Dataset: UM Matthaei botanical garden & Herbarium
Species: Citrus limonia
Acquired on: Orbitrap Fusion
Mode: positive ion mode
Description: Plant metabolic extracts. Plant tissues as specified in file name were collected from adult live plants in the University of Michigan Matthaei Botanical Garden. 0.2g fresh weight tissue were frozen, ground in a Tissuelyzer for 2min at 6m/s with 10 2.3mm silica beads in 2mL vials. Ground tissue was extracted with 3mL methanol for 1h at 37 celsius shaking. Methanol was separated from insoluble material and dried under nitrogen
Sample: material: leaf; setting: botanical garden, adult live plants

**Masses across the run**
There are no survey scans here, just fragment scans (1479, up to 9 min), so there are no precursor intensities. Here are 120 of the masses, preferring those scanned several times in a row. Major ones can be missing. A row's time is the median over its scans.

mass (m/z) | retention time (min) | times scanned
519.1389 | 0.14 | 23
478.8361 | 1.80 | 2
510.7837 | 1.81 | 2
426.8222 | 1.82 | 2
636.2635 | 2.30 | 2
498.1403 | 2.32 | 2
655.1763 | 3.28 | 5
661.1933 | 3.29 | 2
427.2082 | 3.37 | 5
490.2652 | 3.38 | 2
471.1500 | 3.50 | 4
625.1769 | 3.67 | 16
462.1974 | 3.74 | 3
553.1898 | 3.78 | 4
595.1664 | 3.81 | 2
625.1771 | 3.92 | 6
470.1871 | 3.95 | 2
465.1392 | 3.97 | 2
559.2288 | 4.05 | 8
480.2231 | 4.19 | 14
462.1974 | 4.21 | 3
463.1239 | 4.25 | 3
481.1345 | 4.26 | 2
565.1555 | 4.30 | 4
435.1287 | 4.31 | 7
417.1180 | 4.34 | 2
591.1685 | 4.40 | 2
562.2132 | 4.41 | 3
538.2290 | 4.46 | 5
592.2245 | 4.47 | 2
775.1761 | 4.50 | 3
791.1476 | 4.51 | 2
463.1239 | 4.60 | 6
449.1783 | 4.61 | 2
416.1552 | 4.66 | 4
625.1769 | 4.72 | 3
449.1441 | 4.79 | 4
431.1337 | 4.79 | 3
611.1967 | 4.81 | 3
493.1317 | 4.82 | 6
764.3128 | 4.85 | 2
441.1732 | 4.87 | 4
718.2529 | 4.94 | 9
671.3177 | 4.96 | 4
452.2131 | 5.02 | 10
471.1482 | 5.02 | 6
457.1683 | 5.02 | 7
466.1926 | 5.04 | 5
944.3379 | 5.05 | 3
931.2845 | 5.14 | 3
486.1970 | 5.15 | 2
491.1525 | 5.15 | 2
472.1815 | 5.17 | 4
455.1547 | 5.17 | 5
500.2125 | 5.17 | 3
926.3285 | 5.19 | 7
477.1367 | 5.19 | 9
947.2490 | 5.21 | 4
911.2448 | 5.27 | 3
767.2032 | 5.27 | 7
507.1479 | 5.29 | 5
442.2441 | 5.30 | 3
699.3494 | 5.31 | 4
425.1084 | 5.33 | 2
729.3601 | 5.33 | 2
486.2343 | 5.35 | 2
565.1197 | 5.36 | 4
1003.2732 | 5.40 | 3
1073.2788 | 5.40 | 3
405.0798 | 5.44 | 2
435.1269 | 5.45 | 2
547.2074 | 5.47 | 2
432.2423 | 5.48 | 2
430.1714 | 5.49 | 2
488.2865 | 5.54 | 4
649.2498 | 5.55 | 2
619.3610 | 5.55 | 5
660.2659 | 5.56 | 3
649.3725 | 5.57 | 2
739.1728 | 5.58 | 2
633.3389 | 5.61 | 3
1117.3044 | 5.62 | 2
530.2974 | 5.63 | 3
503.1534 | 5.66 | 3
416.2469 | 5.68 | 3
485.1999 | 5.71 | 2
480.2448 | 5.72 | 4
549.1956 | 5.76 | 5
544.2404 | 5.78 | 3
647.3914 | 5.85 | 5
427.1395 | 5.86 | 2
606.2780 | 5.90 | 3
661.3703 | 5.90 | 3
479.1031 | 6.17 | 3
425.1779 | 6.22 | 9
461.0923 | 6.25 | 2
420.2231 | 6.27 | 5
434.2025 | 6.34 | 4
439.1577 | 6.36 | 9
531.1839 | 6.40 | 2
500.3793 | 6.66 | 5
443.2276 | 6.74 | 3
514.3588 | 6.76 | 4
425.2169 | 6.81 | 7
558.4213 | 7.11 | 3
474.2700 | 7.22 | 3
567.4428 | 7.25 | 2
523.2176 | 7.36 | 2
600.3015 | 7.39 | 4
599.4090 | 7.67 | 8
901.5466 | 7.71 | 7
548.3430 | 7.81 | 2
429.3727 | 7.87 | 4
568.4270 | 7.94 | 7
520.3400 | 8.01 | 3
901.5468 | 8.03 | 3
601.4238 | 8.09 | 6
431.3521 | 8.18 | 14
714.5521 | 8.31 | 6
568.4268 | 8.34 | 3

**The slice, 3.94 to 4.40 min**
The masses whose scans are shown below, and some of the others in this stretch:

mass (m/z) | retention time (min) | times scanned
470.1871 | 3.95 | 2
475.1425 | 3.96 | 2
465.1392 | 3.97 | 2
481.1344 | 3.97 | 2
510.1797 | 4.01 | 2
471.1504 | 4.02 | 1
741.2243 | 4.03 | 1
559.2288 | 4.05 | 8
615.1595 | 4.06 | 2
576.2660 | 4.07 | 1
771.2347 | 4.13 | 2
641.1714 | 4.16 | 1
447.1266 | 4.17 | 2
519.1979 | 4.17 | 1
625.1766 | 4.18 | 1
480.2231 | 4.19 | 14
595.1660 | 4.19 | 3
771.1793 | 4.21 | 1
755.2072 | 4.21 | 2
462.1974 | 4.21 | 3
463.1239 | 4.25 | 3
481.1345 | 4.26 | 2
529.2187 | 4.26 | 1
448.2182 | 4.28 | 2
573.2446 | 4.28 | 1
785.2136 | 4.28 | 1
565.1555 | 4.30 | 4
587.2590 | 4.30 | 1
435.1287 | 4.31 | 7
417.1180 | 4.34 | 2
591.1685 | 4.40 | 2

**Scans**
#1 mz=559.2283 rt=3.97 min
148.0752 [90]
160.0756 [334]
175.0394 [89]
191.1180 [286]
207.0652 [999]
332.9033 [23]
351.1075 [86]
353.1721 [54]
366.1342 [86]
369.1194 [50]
Likely formula C28H34N2O10 ([M+H]+, ion C28H35N2O10+). Confidence 0.79.
Candidates for C28H34N2O10 [M+H]+, with the chance of each: CNCCc1c[nH]c2ccc(OC3OC(COC(=O)C=Cc4cc(OC)c(O)c(OC)c4)C(O)C(O)C3O)cc12 (in silico): 16% | none of these: 84%
Peaks: 148.0752 = C9H10NO+ | 160.0756 = C10H10NO+ | 175.0394 = C10H7O3+ | 191.1180 = C11H15N2O+ | 207.0652 = C11H11O4+ | 351.1075 = C17H19O8+ | 353.1721 = C17H25N2O6+ | 366.1342 = C21H20NO5+ | 369.1194 = C17H21O9+

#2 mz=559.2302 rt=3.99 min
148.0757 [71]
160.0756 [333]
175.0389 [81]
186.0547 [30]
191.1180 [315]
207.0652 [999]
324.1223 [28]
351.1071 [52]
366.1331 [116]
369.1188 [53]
Likely formula C28H34N2O10 ([M+H]+, ion C28H35N2O10+). Confidence 0.80.
Candidates for C28H34N2O10 [M+H]+, with the chance of each: CNCCc1c[nH]c2ccc(OC3OC(COC(=O)C=Cc4cc(OC)c(O)c(OC)c4)C(O)C(O)C3O)cc12 (in silico): 16% | none of these: 84%
Peaks: 148.0757 = C9H10NO+ | 160.0756 = C10H10NO+ | 175.0389 = C10H7O3+ | 191.1180 = C11H15N2O+ | 207.0652 = C11H11O4+ | 351.1071 = C17H19O8+ | 366.1331 = C21H20NO5+ | 369.1188 = C17H21O9+

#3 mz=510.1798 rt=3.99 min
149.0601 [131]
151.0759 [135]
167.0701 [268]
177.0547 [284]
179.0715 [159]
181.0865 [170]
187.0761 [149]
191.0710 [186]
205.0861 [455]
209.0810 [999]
Best ion formula, uncertain: C24H32NO9S+. Confidence 0.79.
Peaks: 149.0601 = C9H9O2+ | 151.0759 = C9H11O2+ | 167.0701 = C9H11O3+ | 177.0547 = C10H9O3+ | 181.0865 = C10H13O3+ | 187.0761 = C12H11O2+ | 191.0710 = C11H11O3+ | 205.0861 = C12H13O3+ | 209.0810 = C11H13O4+

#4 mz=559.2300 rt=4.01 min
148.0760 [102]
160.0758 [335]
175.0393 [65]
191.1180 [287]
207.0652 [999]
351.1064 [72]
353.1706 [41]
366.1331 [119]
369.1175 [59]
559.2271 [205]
Likely formula C28H34N2O10 ([M+H]+, ion C28H35N2O10+). Confidence 0.80.
Candidates for C28H34N2O10 [M+H]+, with the chance of each: CNCCc1c[nH]c2ccc(OC3OC(COC(=O)C=Cc4cc(OC)c(O)c(OC)c4)C(O)C(O)C3O)cc12 (in silico): 16% | none of these: 84%
Peaks: 148.0760 = C9H10NO+ | 160.0758 = C10H10NO+ | 175.0393 = C10H7O3+ | 191.1180 = C11H15N2O+ | 207.0652 = C11H11O4+ | 353.1706 = C17H25N2O6+ | 366.1331 = C21H20NO5+ | 369.1175 = C17H21O9+ | 559.2271 = C28H35N2O10+ (precursor)

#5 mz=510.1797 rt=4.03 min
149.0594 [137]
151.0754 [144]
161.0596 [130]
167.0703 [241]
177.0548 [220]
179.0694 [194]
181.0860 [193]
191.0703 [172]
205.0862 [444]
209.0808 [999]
Best ion formula, uncertain: C24H32NO9S+. Confidence 0.79.
Peaks: 149.0594 = C9H9O2+ | 151.0754 = C9H11O2+ | 161.0596 = C10H9O2+ | 167.0703 = C9H11O3+ | 177.0548 = C10H9O3+ | 181.0860 = C10H13O3+ | 191.0703 = C11H11O3+ | 205.0862 = C12H13O3+ | 209.0808 = C11H13O4+

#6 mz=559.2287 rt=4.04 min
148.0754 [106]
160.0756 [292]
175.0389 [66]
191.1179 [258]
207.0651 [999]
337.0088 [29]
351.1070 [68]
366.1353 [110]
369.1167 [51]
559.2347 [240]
Likely formula C28H34N2O10 ([M+H]+, ion C28H35N2O10+). Confidence 0.80.
Candidates for C28H34N2O10 [M+H]+, with the chance of each: CNCCc1c[nH]c2ccc(OC3OC(COC(=O)C=Cc4cc(OC)c(O)c(OC)c4)C(O)C(O)C3O)cc12 (in silico): 16% | none of these: 84%
Peaks: 148.0754 = C9H10NO+ | 160.0756 = C10H10NO+ | 175.0389 = C10H7O3+ | 191.1179 = C11H15N2O+ | 207.0651 = C11H11O4+ | 351.1070 = C17H19O8+ | 366.1353 = C21H20NO5+ | 559.2347 = C28H35N2O10+ (precursor)

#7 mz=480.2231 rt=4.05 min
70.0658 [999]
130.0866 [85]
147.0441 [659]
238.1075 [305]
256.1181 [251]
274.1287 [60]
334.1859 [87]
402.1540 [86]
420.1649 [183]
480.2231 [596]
Best ion formula, uncertain: C24H34NO9+. Confidence 0.51.
Peaks: 70.0658 = C4H8N+ | 130.0866 = C6H12NO2+ | 147.0441 = C9H7O2+ | 238.1075 = C12H16NO4+ | 256.1181 = C12H18NO5+ | 274.1287 = C12H20NO6+ | 334.1859 = C15H28NO7+ | 402.1540 = C21H24NO7+ | 420.1649 = C21H26NO8+ (loss of C3H8O) | 480.2231 = C24H34NO9+ (precursor)

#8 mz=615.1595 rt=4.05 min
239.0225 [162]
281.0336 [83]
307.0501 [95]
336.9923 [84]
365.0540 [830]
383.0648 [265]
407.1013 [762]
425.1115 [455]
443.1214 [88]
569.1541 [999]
Losses from the precursor: CH2O2 to 569.1541. Ranked ion formulas (unconfirmed): C26H32ClN2O13+, score 0.23. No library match.

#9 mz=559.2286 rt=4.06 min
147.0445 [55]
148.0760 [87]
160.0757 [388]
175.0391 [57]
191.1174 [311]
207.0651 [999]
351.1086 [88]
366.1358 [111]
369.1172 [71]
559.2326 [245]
Likely formula C28H34N2O10 ([M+H]+, ion C28H35N2O10+). Confidence 0.79.
Candidates for C28H34N2O10 [M+H]+, with the chance of each: CNCCc1c[nH]c2ccc(OC3OC(COC(=O)C=Cc4cc(OC)c(O)c(OC)c4)C(O)C(O)C3O)cc12 (in silico): 16% | none of these: 84%
Peaks: 147.0445 = C9H7O2+ | 148.0760 = C9H10NO+ | 160.0757 = C10H10NO+ | 175.0391 = C10H7O3+ | 191.1174 = C11H15N2O+ | 207.0651 = C11H11O4+ | 351.1086 = C17H19O8+ | 559.2326 = C28H35N2O10+ (precursor)

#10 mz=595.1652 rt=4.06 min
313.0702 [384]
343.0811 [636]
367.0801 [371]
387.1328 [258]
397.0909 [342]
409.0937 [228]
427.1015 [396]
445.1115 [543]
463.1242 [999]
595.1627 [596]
Losses from the precursor: C5H8O4 to 463.1242. Formula: undetermined. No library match.

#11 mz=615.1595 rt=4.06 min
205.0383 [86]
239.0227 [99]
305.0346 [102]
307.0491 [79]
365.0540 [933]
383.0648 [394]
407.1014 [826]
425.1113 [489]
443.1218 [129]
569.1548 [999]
Losses from the precursor: CH2O2 to 569.1548. Ranked ion formulas (unconfirmed): C26H32ClN2O13+, score 0.23. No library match.

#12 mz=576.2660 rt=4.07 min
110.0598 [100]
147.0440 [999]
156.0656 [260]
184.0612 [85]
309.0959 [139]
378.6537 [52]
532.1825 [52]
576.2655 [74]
Best ion formula, uncertain: C26H42NO13+. Confidence 0.74.
Peaks: 147.0440 = C9H7O2+ | 156.0656 = C7H10NO3+ | 184.0612 = C8H10NO4+ | 576.2655 = C26H42NO13+ (precursor)

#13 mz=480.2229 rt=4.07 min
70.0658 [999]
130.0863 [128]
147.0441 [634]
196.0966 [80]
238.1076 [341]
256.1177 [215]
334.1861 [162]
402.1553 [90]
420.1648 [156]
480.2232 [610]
Best ion formula, uncertain: C24H34NO9+. Confidence 0.51.
Peaks: 70.0658 = C4H8N+ | 130.0863 = C6H12NO2+ | 147.0441 = C9H7O2+ | 196.0966 = C10H14NO3+ | 238.1076 = C12H16NO4+ | 256.1177 = C12H18NO5+ | 334.1861 = C15H28NO7+ | 402.1553 = C21H24NO7+ | 420.1648 = C21H26NO8+ (loss of C3H8O) | 480.2232 = C24H34NO9+ (precursor)

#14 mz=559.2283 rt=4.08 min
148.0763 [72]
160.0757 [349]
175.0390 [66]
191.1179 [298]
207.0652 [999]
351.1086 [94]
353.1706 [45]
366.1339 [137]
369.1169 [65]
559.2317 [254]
Likely formula C28H34N2O10 ([M+H]+, ion C28H35N2O10+). Confidence 0.79.
Candidates for C28H34N2O10 [M+H]+, with the chance of each: CNCCc1c[nH]c2ccc(OC3OC(COC(=O)C=Cc4cc(OC)c(O)c(OC)c4)C(O)C(O)C3O)cc12 (in silico): 16% | none of these: 84%
Peaks: 148.0763 = C9H10NO+ | 160.0757 = C10H10NO+ | 175.0390 = C10H7O3+ | 191.1179 = C11H15N2O+ | 207.0652 = C11H11O4+ | 351.1086 = C17H19O8+ | 353.1706 = C17H25N2O6+ | 366.1339 = C21H20NO5+ | 559.2317 = C28H35N2O10+ (precursor)

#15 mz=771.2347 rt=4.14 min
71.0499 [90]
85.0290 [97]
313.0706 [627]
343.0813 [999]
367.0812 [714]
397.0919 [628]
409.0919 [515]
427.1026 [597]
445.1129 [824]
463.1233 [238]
Tentatively 7-O-[alpha-rhamnosyl-(1->2)-glucosyl]isoscoparin, COc1cc(-c2cc(=O)c3c(O)c(C4OC(CO)C(O)C(O)C4O)c(OC4OC(CO)C(O)C(O)C4OC4OC(C)C(O)C(O)C4O)cc3o2)ccc1O or a related isomer (C34H42O20, [M+H]+). Confidence 0.52. Likely class: Flavonoids.
Peaks: 71.0499 = C4H7O+ | 85.0290 = C4H5O2+ | 313.0706 = C17H13O6+ | 343.0813 = C18H15O7+ | 367.0812 = C20H15O7+ | 397.0919 = C21H17O8+ | 409.0919 = C22H17O8+ | 427.1026 = C22H19O9+ | 445.1129 = C22H21O10+ | 463.1233 = C22H23O11+

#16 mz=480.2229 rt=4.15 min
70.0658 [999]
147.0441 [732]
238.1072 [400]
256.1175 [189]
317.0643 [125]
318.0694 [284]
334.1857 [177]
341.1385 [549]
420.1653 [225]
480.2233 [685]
Best ion formula, uncertain: C24H34NO9+. Confidence 0.51.
Peaks: 70.0658 = C4H8N+ | 147.0441 = C9H7O2+ | 238.1072 = C12H16NO4+ | 256.1175 = C12H18NO5+ | 334.1857 = C15H28NO7+ | 420.1653 = C21H26NO8+ (loss of C3H8O) | 480.2233 = C24H34NO9+ (precursor)

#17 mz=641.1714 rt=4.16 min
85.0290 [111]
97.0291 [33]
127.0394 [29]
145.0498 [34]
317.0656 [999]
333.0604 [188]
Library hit: RH-Mpap; C28H32O17; [M+H]+; COc1cc(O)c2c(=O)c(OC3OC(CO)C(O)C(O)C3OC3OC(CO)C(O)C(O)C3O)c(-c3ccc(O)c(O)c3)oc2c1. Stereochemistry is not determined. Belongs to Phenylpropanoids and polyketides > Flavonoids.
Peaks: 85.0290 = C4H5O2+ | 97.0291 = C5H5O2+ | 127.0394 = C6H7O3+ | 317.0656 = C16H13O7+

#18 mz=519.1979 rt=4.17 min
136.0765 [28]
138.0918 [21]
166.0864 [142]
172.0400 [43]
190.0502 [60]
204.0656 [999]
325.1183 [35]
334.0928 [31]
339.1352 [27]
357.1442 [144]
Best ion formula, uncertain: C25H31N2O10+. This ion alone may not settle the call. Confidence 0.63.
Peaks: 166.0864 = C9H12NO2+ | 172.0400 = C10H6NO2+ | 190.0502 = C10H8NO3+ | 204.0656 = C11H10NO3+ | 357.1442 = C19H21N2O5+

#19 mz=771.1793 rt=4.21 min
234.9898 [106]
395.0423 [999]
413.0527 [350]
Best ion formula, uncertain: C36H35O19+. This scan alone may not settle the call.

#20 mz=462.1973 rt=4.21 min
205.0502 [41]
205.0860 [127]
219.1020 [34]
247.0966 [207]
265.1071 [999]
Likely formula C20H28O11 ([M+NH4]+, ion C20H32NO11+). Confidence 0.99.
Peaks: 205.0502 = C11H9O4+ | 205.0860 = C12H13O3+ | 247.0966 = C14H15O4+ | 265.1071 = C14H17O5+

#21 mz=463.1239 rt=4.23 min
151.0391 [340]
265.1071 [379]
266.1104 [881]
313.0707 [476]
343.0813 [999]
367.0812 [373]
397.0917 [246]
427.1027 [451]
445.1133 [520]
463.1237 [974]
Ion formula C22H23O11+; adduct and structure open. Confidence 1.00. Likely class: Flavonoids.
Peaks: 151.0391 = C8H7O3+ | 265.1071 = C14H17O5+ | 313.0707 = C17H13O6+ | 343.0813 = C18H15O7+ | 367.0812 = C20H15O7+ | 397.0917 = C21H17O8+ | 427.1027 = C22H19O9+ (loss of 2 H2O) | 445.1133 = C22H21O10+ (loss of H2O) | 463.1237 = C22H23O11+ (precursor)

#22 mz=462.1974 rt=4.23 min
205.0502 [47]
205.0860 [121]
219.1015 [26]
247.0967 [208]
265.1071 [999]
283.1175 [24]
Likely formula C20H28O11 ([M+NH4]+, ion C20H32NO11+). Confidence 0.99.
Peaks: 205.0502 = C11H9O4+ | 205.0860 = C12H13O3+ | 247.0967 = C14H15O4+ | 265.1071 = C14H17O5+

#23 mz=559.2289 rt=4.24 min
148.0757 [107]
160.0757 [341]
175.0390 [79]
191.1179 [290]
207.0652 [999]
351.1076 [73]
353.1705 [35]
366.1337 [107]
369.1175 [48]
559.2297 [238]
Likely formula C28H34N2O10 ([M+H]+, ion C28H35N2O10+). Confidence 0.80.
Candidates for C28H34N2O10 [M+H]+, with the chance of each: CNCCc1c[nH]c2ccc(OC3OC(COC(=O)C=Cc4cc(OC)c(O)c(OC)c4)C(O)C(O)C3O)cc12 (in silico): 16% | none of these: 84%
Peaks: 148.0757 = C9H10NO+ | 160.0757 = C10H10NO+ | 175.0390 = C10H7O3+ | 191.1179 = C11H15N2O+ | 207.0652 = C11H11O4+ | 351.1076 = C17H19O8+ | 366.1337 = C21H20NO5+ | 369.1175 = C17H21O9+ | 559.2297 = C28H35N2O10+ (precursor)

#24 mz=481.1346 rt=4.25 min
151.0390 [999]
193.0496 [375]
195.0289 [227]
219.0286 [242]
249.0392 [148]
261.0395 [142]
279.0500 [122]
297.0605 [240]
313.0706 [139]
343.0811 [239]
Likely formula C22H24O12 ([M+H]+, ion C22H25O12+). Confidence 0.98.
Peaks: 151.0390 = C8H7O3+ | 193.0496 = C10H9O4+ | 195.0289 = C9H7O5+ | 219.0286 = C11H7O5+ | 249.0392 = C12H9O6+ | 261.0395 = C13H9O6+ | 279.0500 = C13H11O7+ | 297.0605 = C13H13O8+ | 313.0706 = C17H13O6+ | 343.0811 = C18H15O7+

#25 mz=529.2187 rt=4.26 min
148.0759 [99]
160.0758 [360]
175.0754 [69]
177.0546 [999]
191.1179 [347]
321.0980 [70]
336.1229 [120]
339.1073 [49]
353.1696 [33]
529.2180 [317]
Likely formula C27H32N2O9 ([M+H]+, ion C27H33N2O9+). Confidence 0.98. Likely class: Organooxygen compounds.
Peaks: 148.0759 = C9H10NO+ | 160.0758 = C10H10NO+ | 175.0754 = C11H11O2+ | 177.0546 = C10H9O3+ | 191.1179 = C11H15N2O+ | 321.0980 = C16H17O7+ | 336.1229 = C20H18NO4+ | 339.1073 = C16H19O8+ | 529.2180 = C27H33N2O9+ (precursor)

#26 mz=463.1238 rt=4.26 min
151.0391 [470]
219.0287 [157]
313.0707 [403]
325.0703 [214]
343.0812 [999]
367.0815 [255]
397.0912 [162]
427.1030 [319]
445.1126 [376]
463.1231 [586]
Elutes with scan 24, and the two masses fit one molecule, C22H24O12, as [M+H]+ there and [M+H-H2O]+ here. So this ion is probably C22H23O11+.
Peaks: 151.0391 = C8H7O3+ | 219.0287 = C11H7O5+ | 313.0707 = C17H13O6+ | 325.0703 = C18H13O6+ | 343.0812 = C18H15O7+ | 367.0815 = C20H15O7+ | 397.0912 = C21H17O8+ | 427.1030 = C22H19O9+ (loss of 2 H2O) | 445.1126 = C22H21O10+ (loss of H2O) | 463.1231 = C22H23O11+ (precursor)

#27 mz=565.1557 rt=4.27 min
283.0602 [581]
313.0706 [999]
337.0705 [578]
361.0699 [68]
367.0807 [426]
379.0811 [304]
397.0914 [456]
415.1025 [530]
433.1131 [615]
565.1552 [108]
Likely formula C26H28O14 ([M+H]+, ion C26H29O14+). Confidence 0.97.
Candidates for C26H28O14 [M+H]+, with the chance of each: O=c1cc(-c2ccc(O)cc2)oc2c(C3OC(CO)C(O)C(O)C3OC3OCC(O)C(O)C3O)c(O)cc(O)c12: 34% | Isovitexin 2''-O-arabinoside, O=c1cc(-c2ccc(O)cc2)oc2cc(O)c(C3OC(CO)C(O)C(O)C3OC3OCC(O)C(O)C3O)c(O)c12: 13% | none of these: 53%
Peaks: 283.0602 = C16H11O5+ | 313.0706 = C17H13O6+ | 337.0705 = C19H13O6+ | 367.0807 = C20H15O7+ | 397.0914 = C21H17O8+ | 415.1025 = C21H19O9+ | 433.1131 = C21H21O10+ | 565.1552 = C26H29O14+ (precursor)

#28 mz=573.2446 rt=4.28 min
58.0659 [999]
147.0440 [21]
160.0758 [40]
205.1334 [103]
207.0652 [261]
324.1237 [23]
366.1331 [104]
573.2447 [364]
Likely formula C29H36N2O10 ([M+H]+, ion C29H37N2O10+). Confidence 0.81. Likely class: Organooxygen compounds.
Candidates for C29H36N2O10 [M+H]+, with the chance of each: COc1cc(C=CC(=O)OCC2OC(Oc3ccc4[nH]cc(CCN(C)C)c4c3)C(O)C(O)C2O)cc(OC)c1O (in silico): 9% | COc1cc(C=CC(=O)Oc2cccc3[nH]cc(CCN(C)C)c23)cc(OC)c1OC1OC(CO)C(O)C(O)C1O (in silico): 6% | none of these: 85%
Peaks: 58.0659 = C3H8N+ | 160.0758 = C10H10NO+ | 205.1334 = C12H17N2O+ | 207.0652 = C11H11O4+ | 366.1331 = C21H20NO5+ | 573.2447 = C29H37N2O10+ (precursor)

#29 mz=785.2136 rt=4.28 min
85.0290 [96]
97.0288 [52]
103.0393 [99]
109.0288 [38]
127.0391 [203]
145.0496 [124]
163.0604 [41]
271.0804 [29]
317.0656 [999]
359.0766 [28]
Ion formula C34H41O21+; adduct and structure open. Confidence 0.98.
Peaks: 85.0290 = C4H5O2+ | 97.0288 = C5H5O2+ | 103.0393 = C4H7O3+ | 127.0391 = C6H7O3+ | 145.0496 = C6H9O4+ | 163.0604 = C6H11O5+ | 317.0656 = C16H13O7+

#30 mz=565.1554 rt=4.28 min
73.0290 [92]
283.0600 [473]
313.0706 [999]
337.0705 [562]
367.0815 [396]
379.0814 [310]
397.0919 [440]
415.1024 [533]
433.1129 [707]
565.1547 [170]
Likely formula C26H28O14 ([M+H]+, ion C26H29O14+). Confidence 0.98.
Candidates for C26H28O14 [M+H]+, with the chance of each: O=c1cc(-c2ccc(O)cc2)oc2c(C3OC(CO)C(O)C(O)C3OC3OCC(O)C(O)C3O)c(O)cc(O)c12: 34% | Isovitexin 2''-O-arabinoside, O=c1cc(-c2ccc(O)cc2)oc2cc(O)c(C3OC(CO)C(O)C(O)C3OC3OCC(O)C(O)C3O)c(O)c12: 13% | none of these: 53%
Peaks: 73.0290 = C3H5O2+ | 283.0600 = C16H11O5+ | 313.0706 = C17H13O6+ | 337.0705 = C19H13O6+ | 367.0815 = C20H15O7+ | 397.0919 = C21H17O8+ | 415.1024 = C21H19O9+ | 433.1129 = C21H21O10+ | 565.1547 = C26H29O14+ (precursor)

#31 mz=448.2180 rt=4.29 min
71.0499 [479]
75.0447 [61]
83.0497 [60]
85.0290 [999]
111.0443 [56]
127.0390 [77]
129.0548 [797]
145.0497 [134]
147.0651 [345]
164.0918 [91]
Tentatively CC1OC(OC2C(O)C(CO)OC(OCCc3ccccc3)C2O)C(O)C(O)C1O or a related isomer (C20H30O10, [M+NH4]+). Confidence 0.52. Likely class: Organooxygen compounds.
Peaks: 71.0499 = C4H7O+ | 75.0447 = C3H7O2+ | 83.0497 = C5H7O+ | 85.0290 = C4H5O2+ | 111.0443 = C6H7O2+ | 127.0390 = C6H7O3+ | 129.0548 = C6H9O3+ | 145.0497 = C6H9O4+ | 147.0651 = C6H11O4+ | 164.0918 = C6H14NO4+

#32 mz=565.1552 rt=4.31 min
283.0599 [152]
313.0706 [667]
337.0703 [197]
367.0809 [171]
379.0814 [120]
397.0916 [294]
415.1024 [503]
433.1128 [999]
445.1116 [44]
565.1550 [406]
Likely formula C26H28O14 ([M+H]+, ion C26H29O14+). Confidence 1.00.
Candidates for C26H28O14 [M+H]+, with the chance of each: O=c1cc(-c2ccc(O)cc2)oc2c(C3OC(CO)C(O)C(O)C3OC3OCC(O)C(O)C3O)c(O)cc(O)c12: 34% | Isovitexin 2''-O-arabinoside, O=c1cc(-c2ccc(O)cc2)oc2cc(O)c(C3OC(CO)C(O)C(O)C3OC3OCC(O)C(O)C3O)c(O)c12: 13% | none of these: 53%
Peaks: 283.0599 = C16H11O5+ | 313.0706 = C17H13O6+ | 337.0703 = C19H13O6+ | 367.0809 = C20H15O7+ | 397.0916 = C21H17O8+ | 415.1024 = C21H19O9+ | 433.1128 = C21H21O10+ | 565.1550 = C26H29O14+ (precursor)

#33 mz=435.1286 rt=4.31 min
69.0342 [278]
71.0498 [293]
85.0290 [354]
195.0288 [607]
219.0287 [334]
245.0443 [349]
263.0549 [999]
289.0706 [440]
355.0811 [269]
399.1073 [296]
Likely formula C21H22O10 ([M+H]+, ion C21H23O10+). Confidence 0.97. Likely class: Flavonoids.
Peaks: 69.0342 = C4H5O+ | 71.0498 = C4H7O+ | 85.0290 = C4H5O2+ | 195.0288 = C9H7O5+ | 219.0287 = C11H7O5+ | 245.0443 = C13H9O5+ | 263.0549 = C13H11O6+ | 289.0706 = C15H13O6+ | 355.0811 = C19H15O7+ | 399.1073 = C21H19O8+ (loss of 2 H2O)

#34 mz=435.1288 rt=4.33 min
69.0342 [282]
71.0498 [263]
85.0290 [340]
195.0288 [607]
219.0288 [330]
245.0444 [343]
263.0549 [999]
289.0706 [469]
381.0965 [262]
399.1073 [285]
Level 3: related to the [M+H]+ ion of Iriflophenone 2-O-alpha-rhamnoside, CC1OC(Oc2cc(O)cc(O)c2C(=O)c2ccc(O)cc2)C(O)C(O)C1O, with +C2H2O (+42.0106 Da). So [M+H]+ of C21H22O10. The link is tentative.
Peaks: 69.0342 = C4H5O+ | 71.0498 = C4H7O+ | 85.0290 = C4H5O2+ | 195.0288 = C9H7O5+ | 219.0288 = C11H7O5+ | 245.0444 = C13H9O5+ | 263.0549 = C13H11O6+ | 289.0706 = C15H13O6+ | 381.0965 = C21H17O7+ (loss of 3 H2O) | 399.1073 = C21H19O8+ (loss of 2 H2O)

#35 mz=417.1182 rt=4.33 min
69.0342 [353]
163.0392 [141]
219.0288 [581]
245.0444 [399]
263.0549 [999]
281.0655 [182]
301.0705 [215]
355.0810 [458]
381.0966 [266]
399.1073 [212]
Elutes with scan 33, and the two masses fit one molecule, C21H22O10, as [M+H]+ there and [M+H-H2O]+ here. So this ion is probably C21H21O9+.
Peaks: 69.0342 = C4H5O+ | 163.0392 = C9H7O3+ | 219.0288 = C11H7O5+ | 245.0444 = C13H9O5+ | 263.0549 = C13H11O6+ | 281.0655 = C13H13O7+ | 301.0705 = C16H13O6+ | 355.0810 = C19H15O7+ (loss of C2H6O2) | 381.0966 = C21H17O7+ (loss of 2 H2O) | 399.1073 = C21H19O8+ (loss of H2O)

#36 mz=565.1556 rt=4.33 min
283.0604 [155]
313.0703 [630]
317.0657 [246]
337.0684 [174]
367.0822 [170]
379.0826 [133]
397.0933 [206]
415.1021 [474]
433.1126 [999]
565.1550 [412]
Likely formula C26H28O14 ([M+H]+, ion C26H29O14+). Confidence 0.98.
Candidates for C26H28O14 [M+H]+, with the chance of each: O=c1cc(-c2ccc(O)cc2)oc2c(C3OC(CO)C(O)C(O)C3OC3OCC(O)C(O)C3O)c(O)cc(O)c12: 34% | Isovitexin 2''-O-arabinoside, O=c1cc(-c2ccc(O)cc2)oc2cc(O)c(C3OC(CO)C(O)C(O)C3OC3OCC(O)C(O)C3O)c(O)c12: 13% | none of these: 53%
Peaks: 283.0604 = C16H11O5+ | 313.0703 = C17H13O6+ | 317.0657 = C16H13O7+ | 367.0822 = C20H15O7+ | 397.0933 = C21H17O8+ | 415.1021 = C21H19O9+ | 433.1126 = C21H21O10+ | 565.1550 = C26H29O14+ (precursor)

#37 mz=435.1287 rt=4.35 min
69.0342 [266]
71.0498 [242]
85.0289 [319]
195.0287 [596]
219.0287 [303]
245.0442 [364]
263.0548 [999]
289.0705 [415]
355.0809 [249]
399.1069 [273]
Likely formula C21H22O10 ([M+H]+, ion C21H23O10+). Confidence 0.97. Likely class: Flavonoids.
Peaks: 69.0342 = C4H5O+ | 71.0498 = C4H7O+ | 85.0289 = C4H5O2+ | 195.0287 = C9H7O5+ | 219.0287 = C11H7O5+ | 245.0442 = C13H9O5+ | 263.0548 = C13H11O6+ | 289.0705 = C15H13O6+ | 355.0809 = C19H15O7+ | 399.1069 = C21H19O8+ (loss of 2 H2O)

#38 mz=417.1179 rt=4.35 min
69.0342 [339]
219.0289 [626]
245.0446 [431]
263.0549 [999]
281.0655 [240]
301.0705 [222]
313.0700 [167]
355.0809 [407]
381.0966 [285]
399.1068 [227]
Comes out with scan 33, and the two masses fit one molecule, C21H22O10, as [M+H]+ there and [M+H-H2O]+ here. The ion is then C21H21O9+.
Peaks: 69.0342 = C4H5O+ | 219.0289 = C11H7O5+ | 245.0446 = C13H9O5+ | 263.0549 = C13H11O6+ | 281.0655 = C13H13O7+ | 301.0705 = C16H13O6+ | 313.0700 = C17H13O6+ | 355.0809 = C19H15O7+ (loss of C2H6O2) | 381.0966 = C21H17O7+ (loss of 2 H2O) | 399.1068 = C21H19O8+ (loss of H2O)

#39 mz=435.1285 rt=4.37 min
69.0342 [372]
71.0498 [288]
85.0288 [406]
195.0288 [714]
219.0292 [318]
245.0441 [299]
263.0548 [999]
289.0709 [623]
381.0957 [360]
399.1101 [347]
Likely formula C21H22O10 ([M+H]+, ion C21H23O10+). Confidence 0.97. Likely class: Flavonoids.
Peaks: 69.0342 = C4H5O+ | 71.0498 = C4H7O+ | 85.0288 = C4H5O2+ | 195.0288 = C9H7O5+ | 219.0292 = C11H7O5+ | 245.0441 = C13H9O5+ | 263.0548 = C13H11O6+ | 289.0709 = C15H13O6+

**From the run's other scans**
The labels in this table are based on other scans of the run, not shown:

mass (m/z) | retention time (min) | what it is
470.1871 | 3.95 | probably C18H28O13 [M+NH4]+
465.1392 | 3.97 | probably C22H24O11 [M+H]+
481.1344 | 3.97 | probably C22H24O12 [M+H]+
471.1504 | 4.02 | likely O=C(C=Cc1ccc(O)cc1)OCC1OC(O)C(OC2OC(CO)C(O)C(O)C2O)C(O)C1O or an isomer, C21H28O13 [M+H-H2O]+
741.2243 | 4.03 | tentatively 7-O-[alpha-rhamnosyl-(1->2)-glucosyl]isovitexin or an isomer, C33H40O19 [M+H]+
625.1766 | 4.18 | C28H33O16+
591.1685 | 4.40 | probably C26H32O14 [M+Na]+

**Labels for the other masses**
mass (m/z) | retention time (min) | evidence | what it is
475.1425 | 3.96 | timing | probably [M+Na]+ of the molecule that gives 470.1871 (C18H28O13)
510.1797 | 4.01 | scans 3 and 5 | tentatively C24H32NO9S+
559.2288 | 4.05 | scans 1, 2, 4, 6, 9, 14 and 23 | probably C28H34N2O10 [M+H]+
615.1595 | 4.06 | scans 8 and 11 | unlabelled
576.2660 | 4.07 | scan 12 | tentatively C26H42NO13+
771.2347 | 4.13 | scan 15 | tentatively 7-O-[alpha-rhamnosyl-(1->2)-glucosyl]isoscoparin or an isomer, C34H42O20 [M+H]+
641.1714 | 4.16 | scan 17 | putatively RH-Mpap or an isomer, C28H32O17 [M+H]+
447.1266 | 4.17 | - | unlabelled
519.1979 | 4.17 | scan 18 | tentatively C25H31N2O10+
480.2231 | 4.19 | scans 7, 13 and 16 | tentatively C24H34NO9+
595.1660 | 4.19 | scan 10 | unlabelled
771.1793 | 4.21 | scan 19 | tentatively C36H35O19+
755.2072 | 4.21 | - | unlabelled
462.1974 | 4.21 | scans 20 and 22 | probably C20H28O11 [M+NH4]+
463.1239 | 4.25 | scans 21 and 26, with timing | probably [M+H-H2O]+ of the molecule that gives 481.1345 (C22H24O12)
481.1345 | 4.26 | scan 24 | probably C22H24O12 [M+H]+
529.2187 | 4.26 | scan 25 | probably C27H32N2O9 [M+H]+
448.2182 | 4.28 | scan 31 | tentatively CC1OC(OC2C(O)C(CO)OC(OCCc3ccccc3)C2O)C(O)C(O)C1O or an isomer, C20H30O10 [M+NH4]+
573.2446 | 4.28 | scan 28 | probably C29H36N2O10 [M+H]+
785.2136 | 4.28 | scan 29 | C34H41O21+
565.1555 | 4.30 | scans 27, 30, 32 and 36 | probably C26H28O14 [M+H]+
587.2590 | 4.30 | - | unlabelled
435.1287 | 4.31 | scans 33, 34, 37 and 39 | probably C21H22O10 [M+H]+
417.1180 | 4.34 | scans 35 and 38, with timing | probably [M+H-H2O]+ of the molecule that gives 435.1287 (C21H22O10)

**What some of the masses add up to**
- At 3.95 min, 2 masses probably come from one molecule, C18H28O13: 470.1871 [M+NH4]+ and 475.1425 [M+Na]+.
- At 4.26 min, 2 masses probably come from one molecule, C22H24O12: 481.1345 [M+H]+ and 463.1239 [M+H-H2O]+.
- At 4.31 min, 2 masses probably come from one molecule, C21H22O10: 435.1287 [M+H]+ and 417.1180 [M+H-H2O]+.